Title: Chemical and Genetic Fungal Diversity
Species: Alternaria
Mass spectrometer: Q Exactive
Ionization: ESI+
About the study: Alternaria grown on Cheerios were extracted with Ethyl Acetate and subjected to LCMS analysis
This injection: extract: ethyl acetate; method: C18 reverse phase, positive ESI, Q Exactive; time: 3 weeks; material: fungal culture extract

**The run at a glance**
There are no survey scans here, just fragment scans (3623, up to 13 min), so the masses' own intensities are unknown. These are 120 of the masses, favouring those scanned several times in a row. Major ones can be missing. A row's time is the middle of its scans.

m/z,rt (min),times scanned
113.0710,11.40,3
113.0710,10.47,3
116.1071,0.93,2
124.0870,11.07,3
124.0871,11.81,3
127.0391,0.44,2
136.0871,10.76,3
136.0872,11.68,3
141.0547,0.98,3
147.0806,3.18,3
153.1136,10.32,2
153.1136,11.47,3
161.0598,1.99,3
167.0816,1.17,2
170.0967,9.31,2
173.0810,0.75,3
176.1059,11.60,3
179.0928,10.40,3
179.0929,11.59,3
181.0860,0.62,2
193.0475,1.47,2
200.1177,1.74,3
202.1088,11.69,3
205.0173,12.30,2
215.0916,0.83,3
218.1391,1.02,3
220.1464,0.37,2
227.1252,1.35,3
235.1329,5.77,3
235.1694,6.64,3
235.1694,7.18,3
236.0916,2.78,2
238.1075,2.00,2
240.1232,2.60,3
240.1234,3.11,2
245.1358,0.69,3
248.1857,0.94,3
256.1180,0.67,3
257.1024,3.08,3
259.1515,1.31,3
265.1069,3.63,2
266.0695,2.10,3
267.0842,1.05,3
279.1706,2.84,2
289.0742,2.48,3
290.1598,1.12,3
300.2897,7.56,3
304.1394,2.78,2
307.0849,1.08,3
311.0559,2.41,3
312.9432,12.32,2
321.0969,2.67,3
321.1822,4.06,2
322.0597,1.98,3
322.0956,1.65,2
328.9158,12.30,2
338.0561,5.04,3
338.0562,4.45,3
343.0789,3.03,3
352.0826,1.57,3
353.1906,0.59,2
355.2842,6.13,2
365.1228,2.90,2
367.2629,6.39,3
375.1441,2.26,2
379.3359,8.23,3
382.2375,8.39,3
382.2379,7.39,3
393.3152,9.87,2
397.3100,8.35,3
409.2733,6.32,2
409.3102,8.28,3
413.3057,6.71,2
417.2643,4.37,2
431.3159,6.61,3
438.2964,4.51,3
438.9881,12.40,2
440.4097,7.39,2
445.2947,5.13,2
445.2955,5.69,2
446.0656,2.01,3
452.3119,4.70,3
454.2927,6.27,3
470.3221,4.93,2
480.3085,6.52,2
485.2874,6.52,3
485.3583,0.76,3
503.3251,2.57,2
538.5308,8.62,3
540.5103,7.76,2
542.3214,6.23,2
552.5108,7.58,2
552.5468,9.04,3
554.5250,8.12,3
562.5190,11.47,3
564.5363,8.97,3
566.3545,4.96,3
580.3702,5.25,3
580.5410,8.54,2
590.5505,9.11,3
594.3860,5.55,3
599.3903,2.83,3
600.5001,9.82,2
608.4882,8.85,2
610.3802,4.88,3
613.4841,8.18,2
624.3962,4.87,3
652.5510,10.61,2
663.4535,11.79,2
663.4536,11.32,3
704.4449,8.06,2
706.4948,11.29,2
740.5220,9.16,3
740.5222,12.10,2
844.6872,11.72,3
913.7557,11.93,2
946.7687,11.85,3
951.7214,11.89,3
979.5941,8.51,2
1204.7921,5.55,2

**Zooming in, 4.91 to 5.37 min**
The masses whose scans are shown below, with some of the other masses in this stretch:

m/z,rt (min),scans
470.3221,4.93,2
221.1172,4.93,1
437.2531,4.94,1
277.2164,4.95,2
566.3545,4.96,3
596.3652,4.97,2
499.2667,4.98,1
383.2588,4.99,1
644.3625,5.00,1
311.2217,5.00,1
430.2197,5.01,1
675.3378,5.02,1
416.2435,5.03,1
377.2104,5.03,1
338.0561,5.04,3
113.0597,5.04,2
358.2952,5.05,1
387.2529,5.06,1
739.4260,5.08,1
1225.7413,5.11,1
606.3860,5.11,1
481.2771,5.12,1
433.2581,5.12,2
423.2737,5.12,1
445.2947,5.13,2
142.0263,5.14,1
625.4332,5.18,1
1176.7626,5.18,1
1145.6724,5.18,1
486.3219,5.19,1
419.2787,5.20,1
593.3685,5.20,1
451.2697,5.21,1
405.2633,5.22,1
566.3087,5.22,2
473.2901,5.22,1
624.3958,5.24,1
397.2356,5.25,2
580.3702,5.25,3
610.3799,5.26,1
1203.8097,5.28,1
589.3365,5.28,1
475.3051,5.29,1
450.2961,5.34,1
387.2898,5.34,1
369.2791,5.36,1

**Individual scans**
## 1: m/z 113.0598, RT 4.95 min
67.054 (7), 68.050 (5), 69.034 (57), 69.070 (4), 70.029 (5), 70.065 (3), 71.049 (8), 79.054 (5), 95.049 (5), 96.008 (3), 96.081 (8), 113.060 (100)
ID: Tentatively (Hydroxyethyl)methacrylate, C=C(C)C(=O)OCCO (C6H10O3, [M+H-H2O]+). Confidence 0.66.
Peaks: 113.060: C6H9O2+ precursor; 95.049: C6H7O+ loss of H2O; 71.049: C4H7O+ loss of C2H2O; 69.070: C5H9+ loss of CO2; 69.034: C4H5O+ loss of C2H4O; 67.054: C5H7+ loss of CH2O2
Possible structures for C6H10O3 [M+H-H2O]+ (probability): (Hydroxyethyl)methacrylate, C=C(C)C(=O)OCCO: 0.66; something else: 0.34

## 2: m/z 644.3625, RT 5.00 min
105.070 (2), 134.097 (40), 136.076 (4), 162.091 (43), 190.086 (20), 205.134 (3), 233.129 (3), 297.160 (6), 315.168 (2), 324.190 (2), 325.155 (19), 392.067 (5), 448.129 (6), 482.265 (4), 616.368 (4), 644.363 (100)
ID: Ion formula probably C31H51N5NaO8+. This ion alone may not settle the call. Confidence 0.64.
Peaks: 644.363: C31H51N5NaO8+ precursor; 616.368: C30H51N5NaO7+ loss of CO; 325.155: C19H21N2O3+; 324.190: C14H27N3NaO4+; 315.168: C16H24N2NaO3+; 297.160: C18H21N2O2+; 233.129: C13H17N2O2+; 205.134: C12H17N2O+; 190.086: C11H12NO2+; 162.091: C10H12NO+; 136.076: C8H10NO+; 134.097: C9H12N+; 105.070: C8H9+

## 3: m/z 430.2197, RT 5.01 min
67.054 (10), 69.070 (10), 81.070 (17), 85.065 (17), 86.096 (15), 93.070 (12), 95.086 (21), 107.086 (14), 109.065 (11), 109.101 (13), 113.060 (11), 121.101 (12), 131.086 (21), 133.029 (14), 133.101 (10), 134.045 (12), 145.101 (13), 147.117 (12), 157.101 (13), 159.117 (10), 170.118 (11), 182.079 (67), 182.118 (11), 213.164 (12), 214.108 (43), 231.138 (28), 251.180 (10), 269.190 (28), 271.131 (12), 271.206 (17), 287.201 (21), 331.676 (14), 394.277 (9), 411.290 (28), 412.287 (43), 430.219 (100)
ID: Tentatively Berkedrimane B, CC(=O)NC(C(=O)OC1CCC(C)(C)C2CC=C3C(=O)OCC3(O)C12C)C(C)C or a related isomer (C22H33NO6, [M+Na]+). Confidence 0.55.
Peaks: 430.219: C22H33NNaO6+ precursor; 287.201: C19H27O2+ loss of C3H6NNaO4; 271.206: C19H27O+ loss of C3H6NNaO5; 271.131: C15H20NaO3+ loss of C7H13NO3; 269.190: C19H25O+ loss of C3H8NNaO5; 251.180: C19H23+; 231.138: C15H19O2+ loss of C7H14NNaO4; 214.108: C10H16NO4+; 213.164: C16H21+; 182.118: C10H16NO2+; 182.079: C7H13NNaO3+; 170.118: C9H16NO2+; 159.117: C12H15+; 157.101: C12H13+; 147.117: C11H15+; 145.101: C11H13+; 134.045: C4H8NO4+; 133.101: C10H13+; 133.029: C8H5O2+; 131.086: C10H11+; 113.060: C6H9O2+; 109.101: C8H13+; 109.065: C7H9O+; 107.086: C8H11+; 95.086: C7H11+; 93.070: C7H9+; 86.096: C5H12N+; 85.065: C5H9O+; 81.070: C6H9+; 69.070: C5H9+; 67.054: C5H7+
Possible structures for C22H33NO6 [M+Na]+ (probability): Berkedrimane B, CC(=O)NC(C(=O)OC1CCC(C)(C)C2CC=C3C(=O)OCC3(O)C12C)C(C)C: 0.19; Minioluteumide E, CC(=O)NC(C(=O)OC1CC2C(C)(C)CCC(O)C2(C)C2=C1C(=O)OC2)C(C)C: 0.04; Minioluteumide D, CC(=O)NC(C(=O)OC1CCC(C)(C)C2CC(O)C3=C(COC3=O)C12C)C(C)C: 0.03; something else: 0.74

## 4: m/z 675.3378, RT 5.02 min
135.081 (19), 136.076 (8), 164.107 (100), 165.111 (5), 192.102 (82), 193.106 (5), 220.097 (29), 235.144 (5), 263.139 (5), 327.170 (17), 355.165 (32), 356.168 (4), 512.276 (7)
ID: Ion formula probably C37H47N4O8+. Confidence 0.51.
Peaks: 512.276: C28H38N3O6+ loss of C9H9NO2; 355.165: C20H23N2O4+; 327.170: C19H23N2O3+; 263.139: C14H19N2O3+; 235.144: C13H19N2O2+; 220.097: C12H14NO3+; 192.102: C11H14NO2+; 164.107: C10H14NO+; 136.076: C8H10NO+; 135.081: C9H11O+

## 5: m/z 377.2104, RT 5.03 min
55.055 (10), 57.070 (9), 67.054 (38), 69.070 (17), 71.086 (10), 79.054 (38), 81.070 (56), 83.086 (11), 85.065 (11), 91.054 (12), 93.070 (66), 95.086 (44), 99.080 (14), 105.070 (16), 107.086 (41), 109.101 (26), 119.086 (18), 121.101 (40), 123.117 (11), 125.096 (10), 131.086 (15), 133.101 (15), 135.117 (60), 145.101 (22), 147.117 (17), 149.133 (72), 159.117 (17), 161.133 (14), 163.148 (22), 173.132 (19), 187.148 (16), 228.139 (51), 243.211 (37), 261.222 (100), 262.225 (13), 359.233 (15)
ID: Ion formula probably C25H29O3+. This scan alone may not settle the call. Confidence 0.85.
Peaks: 187.148: C14H19+ loss of C11H10O3; 173.132: C13H17+; 163.148: C12H19+; 161.133: C12H17+; 159.117: C12H15+; 149.133: C11H17+; 147.117: C11H15+; 145.101: C11H13+; 135.117: C10H15+; 133.101: C10H13+; 131.086: C10H11+; 125.096: C8H13O+; 123.117: C9H15+; 119.086: C9H11+; 109.101: C8H13+; 107.086: C8H11+; 105.070: C8H9+; 99.080: C6H11O+; 95.086: C7H11+; 93.070: C7H9+; 91.054: C7H7+; 85.065: C5H9O+; 83.086: C6H11+; 81.070: C6H9+; 79.054: C6H7+; 71.086: C5H11+; 69.070: C5H9+; 67.054: C5H7+; 57.070: C4H9+; 55.055: C4H7+

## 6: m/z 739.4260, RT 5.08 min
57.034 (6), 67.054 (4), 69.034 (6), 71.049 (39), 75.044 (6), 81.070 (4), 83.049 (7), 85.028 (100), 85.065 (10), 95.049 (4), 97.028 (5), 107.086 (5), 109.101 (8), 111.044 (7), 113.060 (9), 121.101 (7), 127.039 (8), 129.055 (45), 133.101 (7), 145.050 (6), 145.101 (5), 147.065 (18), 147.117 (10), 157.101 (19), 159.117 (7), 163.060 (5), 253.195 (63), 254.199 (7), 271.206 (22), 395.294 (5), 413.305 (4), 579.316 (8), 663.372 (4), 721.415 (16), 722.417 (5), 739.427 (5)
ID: Tentatively CC1OC(OC2C(OC3CCC4(C)C(=CCC5C4CCC4(C)C5CC5OC6(CCC(CO)CO6)C(C)C54)C3)OC(CO)C(O)C2O)C(O)C(O)C1O or a related isomer (C39H62O13, [M+H]+). Confidence 0.52.
Peaks: 739.427: C39H63O13+ precursor; 721.415: C39H61O12+ loss of H2O; 663.372: C36H55O11+ loss of C3H8O2; 579.316: C31H47O10+ loss of C8H16O3; 413.305: C27H41O3+; 395.294: C27H39O2+; 271.206: C19H27O+; 253.195: C19H25+; 163.060: C6H11O5+; 159.117: C12H15+; 157.101: C12H13+; 147.117: C11H15+; 147.065: C6H11O4+; 145.101: C11H13+; 145.050: C6H9O4+; 133.101: C10H13+; 129.055: C6H9O3+; 127.039: C6H7O3+; 113.060: C6H9O2+; 111.044: C6H7O2+; 109.101: C8H13+; 107.086: C8H11+; 97.028: C5H5O2+; 95.049: C6H7O+; 85.065: C5H9O+; 85.028: C4H5O2+; 83.049: C5H7O+; 81.070: C6H9+; 75.044: C3H7O2+; 71.049: C4H7O+; 69.034: C4H5O+; 67.054: C5H7+; 57.034: C3H5O+

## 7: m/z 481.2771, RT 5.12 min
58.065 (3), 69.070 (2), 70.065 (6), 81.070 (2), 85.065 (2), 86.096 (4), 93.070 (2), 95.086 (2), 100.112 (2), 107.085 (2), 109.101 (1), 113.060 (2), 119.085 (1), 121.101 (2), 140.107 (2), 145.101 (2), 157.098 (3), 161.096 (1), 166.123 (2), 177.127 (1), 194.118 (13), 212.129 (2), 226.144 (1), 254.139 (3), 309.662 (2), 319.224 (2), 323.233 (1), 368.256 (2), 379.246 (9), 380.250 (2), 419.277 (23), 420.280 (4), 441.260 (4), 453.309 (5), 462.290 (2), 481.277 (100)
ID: Fragments with one fitting formula: 166.123 C10H16NO+, 157.098 C7H13N2O2+, 145.101 C11H13+, 140.107 C8H14NO+, 119.085 C9H11+, 113.060 C6H9O2+, 109.101 C8H13+, 107.085 C8H11+, 100.112 C6H14N+, 95.086 C7H11+, 93.070 C7H9+, 86.096 C5H12N+, 85.065 C5H9O+, 81.070 C6H9+, 70.065 C4H8N+, 69.070 C5H9+, 58.065 C3H8N+. Candidate ion formulas, none certain: C22H37N6O6+ 0.11.

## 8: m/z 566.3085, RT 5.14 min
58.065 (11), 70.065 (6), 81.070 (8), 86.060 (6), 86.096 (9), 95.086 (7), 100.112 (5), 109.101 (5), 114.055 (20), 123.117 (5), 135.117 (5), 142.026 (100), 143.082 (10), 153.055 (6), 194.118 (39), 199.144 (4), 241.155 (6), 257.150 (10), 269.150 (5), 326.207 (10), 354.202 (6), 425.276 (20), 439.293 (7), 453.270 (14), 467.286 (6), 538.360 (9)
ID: Likely formula C26H48NO10P ([M+H]+, ion C26H49NO10P+). Confidence 0.89.
Peaks: 194.118: C11H16NO2+; 153.055: C8H9O3+; 142.026: C2H9NO4P+; 135.117: C10H15+; 123.117: C9H15+; 114.055: C5H8NO2+; 109.101: C8H13+; 100.112: C6H14N+; 95.086: C7H11+; 86.096: C5H12N+; 86.060: C4H8NO+; 81.070: C6H9+; 70.065: C4H8N+; 58.065: C3H8N+

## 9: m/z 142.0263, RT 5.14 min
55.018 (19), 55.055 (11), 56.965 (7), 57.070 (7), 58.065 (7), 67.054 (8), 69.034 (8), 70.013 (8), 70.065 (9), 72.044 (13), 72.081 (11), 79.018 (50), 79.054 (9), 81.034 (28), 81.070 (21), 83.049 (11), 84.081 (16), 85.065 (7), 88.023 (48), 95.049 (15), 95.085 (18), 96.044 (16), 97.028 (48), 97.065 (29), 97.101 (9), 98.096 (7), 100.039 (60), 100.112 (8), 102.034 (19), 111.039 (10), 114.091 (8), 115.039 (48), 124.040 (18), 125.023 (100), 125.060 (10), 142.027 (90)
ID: Fragments with one fitting formula: 125.023 C6H5O3+, 102.034 C7H4N+, 97.028 C5H5O2+, 81.034 C5H5O+, 79.018 C5H3O+, 69.034 C4H5O+, 58.065 C3H8N+.

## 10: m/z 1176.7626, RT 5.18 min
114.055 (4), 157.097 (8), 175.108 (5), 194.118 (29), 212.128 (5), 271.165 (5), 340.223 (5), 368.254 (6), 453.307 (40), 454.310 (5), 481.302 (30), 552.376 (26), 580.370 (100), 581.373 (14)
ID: Ion formula C58H102N11O14+; adduct and structure open. This ion alone may not settle the call. Much of the strong signal is not assigned to this ion.

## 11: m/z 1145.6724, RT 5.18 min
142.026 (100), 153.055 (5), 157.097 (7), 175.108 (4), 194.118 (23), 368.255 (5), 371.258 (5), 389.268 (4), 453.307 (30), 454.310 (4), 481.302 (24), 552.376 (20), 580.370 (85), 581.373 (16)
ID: Fragments with one fitting formula: 157.097 C7H13N2O2+, 153.055 C8H9O3+.

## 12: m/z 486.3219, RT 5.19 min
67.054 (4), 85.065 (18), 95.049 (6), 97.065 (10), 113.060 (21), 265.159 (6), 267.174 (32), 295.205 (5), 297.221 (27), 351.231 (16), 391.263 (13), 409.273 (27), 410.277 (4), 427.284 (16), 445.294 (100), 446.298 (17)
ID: Ion formula probably C29H44NO5+. This ion alone may not settle the call. Confidence 0.89.
Peaks: 445.294: C27H41O5+ loss of C2H3N; 427.284: C27H39O4+ loss of C2H5NO; 409.273: C27H37O3+ loss of C2H7NO2; 391.263: C27H35O2+; 351.231: C24H31O2+ loss of C5H13NO3; 297.221: C21H29O+ loss of C8H15NO4; 295.205: C21H27O+ loss of C8H17NO4; 267.174: C19H23O+; 265.159: C19H21O+; 113.060: C6H9O2+; 97.065: C6H9O+; 95.049: C6H7O+; 85.065: C5H9O+; 67.054: C5H7+

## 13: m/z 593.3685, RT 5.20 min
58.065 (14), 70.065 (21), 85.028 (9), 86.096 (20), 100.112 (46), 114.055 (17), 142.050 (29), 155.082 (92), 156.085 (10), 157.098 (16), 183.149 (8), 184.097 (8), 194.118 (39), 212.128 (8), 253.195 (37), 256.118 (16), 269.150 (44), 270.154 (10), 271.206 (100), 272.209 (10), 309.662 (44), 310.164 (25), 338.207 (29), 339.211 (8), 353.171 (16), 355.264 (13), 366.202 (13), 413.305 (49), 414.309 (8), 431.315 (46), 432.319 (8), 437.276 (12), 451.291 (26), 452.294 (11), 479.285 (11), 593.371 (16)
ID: Precursor loses C6H10O5 to 431.315, C6H12O6 to 413.305. Fragments with one fitting formula: 155.082 C7H11N2O2+, 142.050 C6H8NO3+, 114.055 C5H8NO2+, 100.112 C6H14N+, 86.096 C5H12N+, 85.028 C4H5O2+, 70.065 C4H8N+, 58.065 C3H8N+.

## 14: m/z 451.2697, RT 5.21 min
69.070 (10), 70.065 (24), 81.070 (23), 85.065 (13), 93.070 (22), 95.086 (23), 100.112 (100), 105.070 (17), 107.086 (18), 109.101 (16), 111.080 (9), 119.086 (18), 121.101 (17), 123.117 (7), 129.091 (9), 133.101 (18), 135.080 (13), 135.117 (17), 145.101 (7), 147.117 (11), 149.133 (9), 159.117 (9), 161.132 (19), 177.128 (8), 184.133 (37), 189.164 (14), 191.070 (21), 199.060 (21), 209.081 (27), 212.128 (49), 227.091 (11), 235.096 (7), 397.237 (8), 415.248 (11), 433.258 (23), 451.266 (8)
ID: Precursor loses H2O to 433.258, 2 H2O to 415.248. Fragments with one fitting formula: 161.132 C12H17+, 159.117 C12H15+, 149.133 C11H17+, 147.117 C11H15+, 145.101 C11H13+, 135.117 C10H15+, 135.080 C9H11O+, 133.101 C10H13+, 129.091 C7H13O2+, 123.117 C9H15+, 119.086 C9H11+, 111.080 C7H11O+, 109.101 C8H13+, 107.086 C8H11+, 105.070 C8H9+, 100.112 C6H14N+, 95.086 C7H11+, 93.070 C7H9+, 85.065 C5H9O+, 81.070 C6H9+, 70.065 C4H8N+, 69.070 C5H9+.

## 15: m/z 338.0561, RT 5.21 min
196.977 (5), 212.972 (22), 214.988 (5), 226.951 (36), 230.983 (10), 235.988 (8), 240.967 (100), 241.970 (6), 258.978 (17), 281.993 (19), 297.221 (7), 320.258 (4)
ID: Likely inorganic or metal-containing ion. Confidence 0.80.

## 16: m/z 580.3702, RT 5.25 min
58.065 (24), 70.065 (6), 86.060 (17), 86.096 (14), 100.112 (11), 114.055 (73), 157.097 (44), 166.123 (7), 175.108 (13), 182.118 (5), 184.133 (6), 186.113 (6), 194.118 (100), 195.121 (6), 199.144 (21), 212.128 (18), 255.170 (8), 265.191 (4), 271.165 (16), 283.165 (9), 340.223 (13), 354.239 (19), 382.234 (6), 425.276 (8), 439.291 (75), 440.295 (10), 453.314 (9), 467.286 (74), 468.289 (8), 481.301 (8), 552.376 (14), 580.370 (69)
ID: Neutral formula C29H49N5O7 ([M+H]+); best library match destruxin B2, SMILES CC(C)CC1OC(=O)CCNC(=O)C(C)N(C)C(=O)C(C(C)C)N(C)C(=O)C(C(C)C)NC(=O)C2CCCN2C1=O.
Peaks: 580.370: C29H50N5O7+ precursor; 481.301: C24H41N4O6+ loss of C5H9NO; 467.286: C23H39N4O6+ loss of C6H11NO; 439.291: C22H39N4O5+ loss of C7H11NO2; 382.234: C19H32N3O5+ loss of C10H18N2O2; 354.239: C18H32N3O4+; 340.223: C17H30N3O4+; 283.165: C14H23N2O4+; 271.165: C13H23N2O4+; 265.191: C15H25N2O2+; 255.170: C13H23N2O3+; 212.128: C11H18NO3+; 199.144: C10H19N2O2+; 194.118: C11H16NO2+; 186.113: C9H16NO3+; 182.118: C10H16NO2+; 175.108: C7H15N2O3+; 157.097: C7H13N2O2+; 114.055: C5H8NO2+; 86.096: C5H12N+; 86.060: C4H8NO+; 70.065: C4H8N+ pyrrolinium (proline/pyrrolidine immonium); 58.065: C3H8N+

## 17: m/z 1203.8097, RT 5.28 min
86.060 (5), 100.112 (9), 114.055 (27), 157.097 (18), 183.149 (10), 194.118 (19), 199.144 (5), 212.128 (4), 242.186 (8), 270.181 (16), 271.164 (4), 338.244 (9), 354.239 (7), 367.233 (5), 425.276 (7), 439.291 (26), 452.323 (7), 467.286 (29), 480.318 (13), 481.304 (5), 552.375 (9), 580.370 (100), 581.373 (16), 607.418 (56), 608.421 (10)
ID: Fragments with one fitting formula: 157.097 C7H13N2O2+, 114.055 C5H8NO2+, 100.112 C6H14N+.

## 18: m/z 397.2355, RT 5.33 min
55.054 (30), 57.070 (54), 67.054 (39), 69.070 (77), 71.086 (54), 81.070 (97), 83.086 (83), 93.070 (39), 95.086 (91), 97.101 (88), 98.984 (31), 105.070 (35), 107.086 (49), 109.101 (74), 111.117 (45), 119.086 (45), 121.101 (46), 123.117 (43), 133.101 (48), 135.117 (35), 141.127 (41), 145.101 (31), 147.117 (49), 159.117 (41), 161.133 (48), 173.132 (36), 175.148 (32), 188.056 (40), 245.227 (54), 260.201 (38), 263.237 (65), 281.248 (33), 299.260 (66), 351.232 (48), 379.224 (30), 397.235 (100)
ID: Ion formula probably C25H33O4+. Confidence 0.72.
Peaks: 397.235: C25H33O4+ precursor; 351.232: C24H31O2+ loss of CH2O2; 245.227: C18H29+ loss of C7H4O4; 175.148: C13H19+; 173.132: C13H17+; 161.133: C12H17+; 159.117: C12H15+; 147.117: C11H15+; 145.101: C11H13+; 141.127: C9H17O+; 135.117: C10H15+; 133.101: C10H13+; 123.117: C9H15+; 119.086: C9H11+; 111.117: C8H15+; 109.101: C8H13+; 107.086: C8H11+; 105.070: C8H9+; 97.101: C7H13+; 95.086: C7H11+; 93.070: C7H9+; 83.086: C6H11+; 81.070: C6H9+; 71.086: C5H11+; 69.070: C5H9+; 67.054: C5H7+; 57.070: C4H9+; 55.054: C4H7+

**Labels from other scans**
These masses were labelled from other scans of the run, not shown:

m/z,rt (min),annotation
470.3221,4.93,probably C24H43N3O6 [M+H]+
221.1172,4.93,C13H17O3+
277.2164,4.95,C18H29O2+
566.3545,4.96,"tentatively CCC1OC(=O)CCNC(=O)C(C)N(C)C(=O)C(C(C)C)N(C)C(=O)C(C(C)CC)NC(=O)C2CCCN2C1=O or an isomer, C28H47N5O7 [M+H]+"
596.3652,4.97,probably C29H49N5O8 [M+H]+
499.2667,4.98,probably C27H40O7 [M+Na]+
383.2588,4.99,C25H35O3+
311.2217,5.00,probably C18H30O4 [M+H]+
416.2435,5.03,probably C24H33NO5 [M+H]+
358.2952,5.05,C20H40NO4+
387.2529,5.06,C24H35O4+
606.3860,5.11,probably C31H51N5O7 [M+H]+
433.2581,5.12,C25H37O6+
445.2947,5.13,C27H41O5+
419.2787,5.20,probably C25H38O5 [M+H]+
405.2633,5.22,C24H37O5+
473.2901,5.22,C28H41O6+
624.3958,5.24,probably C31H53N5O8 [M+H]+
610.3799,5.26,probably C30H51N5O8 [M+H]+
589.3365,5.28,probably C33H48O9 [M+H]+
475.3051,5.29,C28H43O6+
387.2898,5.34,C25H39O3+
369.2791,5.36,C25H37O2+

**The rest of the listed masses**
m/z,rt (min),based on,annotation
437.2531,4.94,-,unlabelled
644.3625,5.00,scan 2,tentatively C31H51N5NaO8+
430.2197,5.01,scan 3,"tentatively Berkedrimane B or an isomer, C22H33NO6 [M+Na]+"
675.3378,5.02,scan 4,tentatively C37H47N4O8+
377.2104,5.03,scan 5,tentatively C25H29O3+
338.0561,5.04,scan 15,probably an inorganic or metal-containing ion
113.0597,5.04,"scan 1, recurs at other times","tentatively (Hydroxyethyl)methacrylate, C6H10O3 [M+H-H2O]+, usually a lab contaminant (perhaps background, or a peak's tail)"
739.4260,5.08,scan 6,"tentatively CC1OC(OC2C(OC3CCC4(C)C(=CCC5C4CCC4(C)C5CC5OC6(CCC(CO)CO6)C(C)C54)C3)OC(CO)C(O)C2O)C(O)C(O)C1O or an isomer, C39H62O13 [M+H]+"
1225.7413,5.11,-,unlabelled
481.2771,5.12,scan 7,unlabelled
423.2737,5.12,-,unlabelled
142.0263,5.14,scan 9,unlabelled
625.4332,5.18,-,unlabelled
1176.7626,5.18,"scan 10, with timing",probably [2M+NH4]+ of the molecule that gives 580.3702 (putatively destruxin B2)
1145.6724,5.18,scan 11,unlabelled
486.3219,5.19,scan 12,tentatively C29H44NO5+
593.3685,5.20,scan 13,unlabelled
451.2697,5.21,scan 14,unlabelled
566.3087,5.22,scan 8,probably C26H48NO10P [M+H]+
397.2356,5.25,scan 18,tentatively C25H33O4+
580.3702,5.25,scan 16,"putatively destruxin B2, C29H49N5O7 [M+H]+"
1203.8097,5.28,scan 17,unlabelled
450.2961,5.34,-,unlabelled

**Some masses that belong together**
- At 5.25 min, 2 masses probably come from one molecule, putatively destruxin B2 (C29H49N5O7): 580.3702 [M+H]+ and 1176.7626 [2M+NH4]+.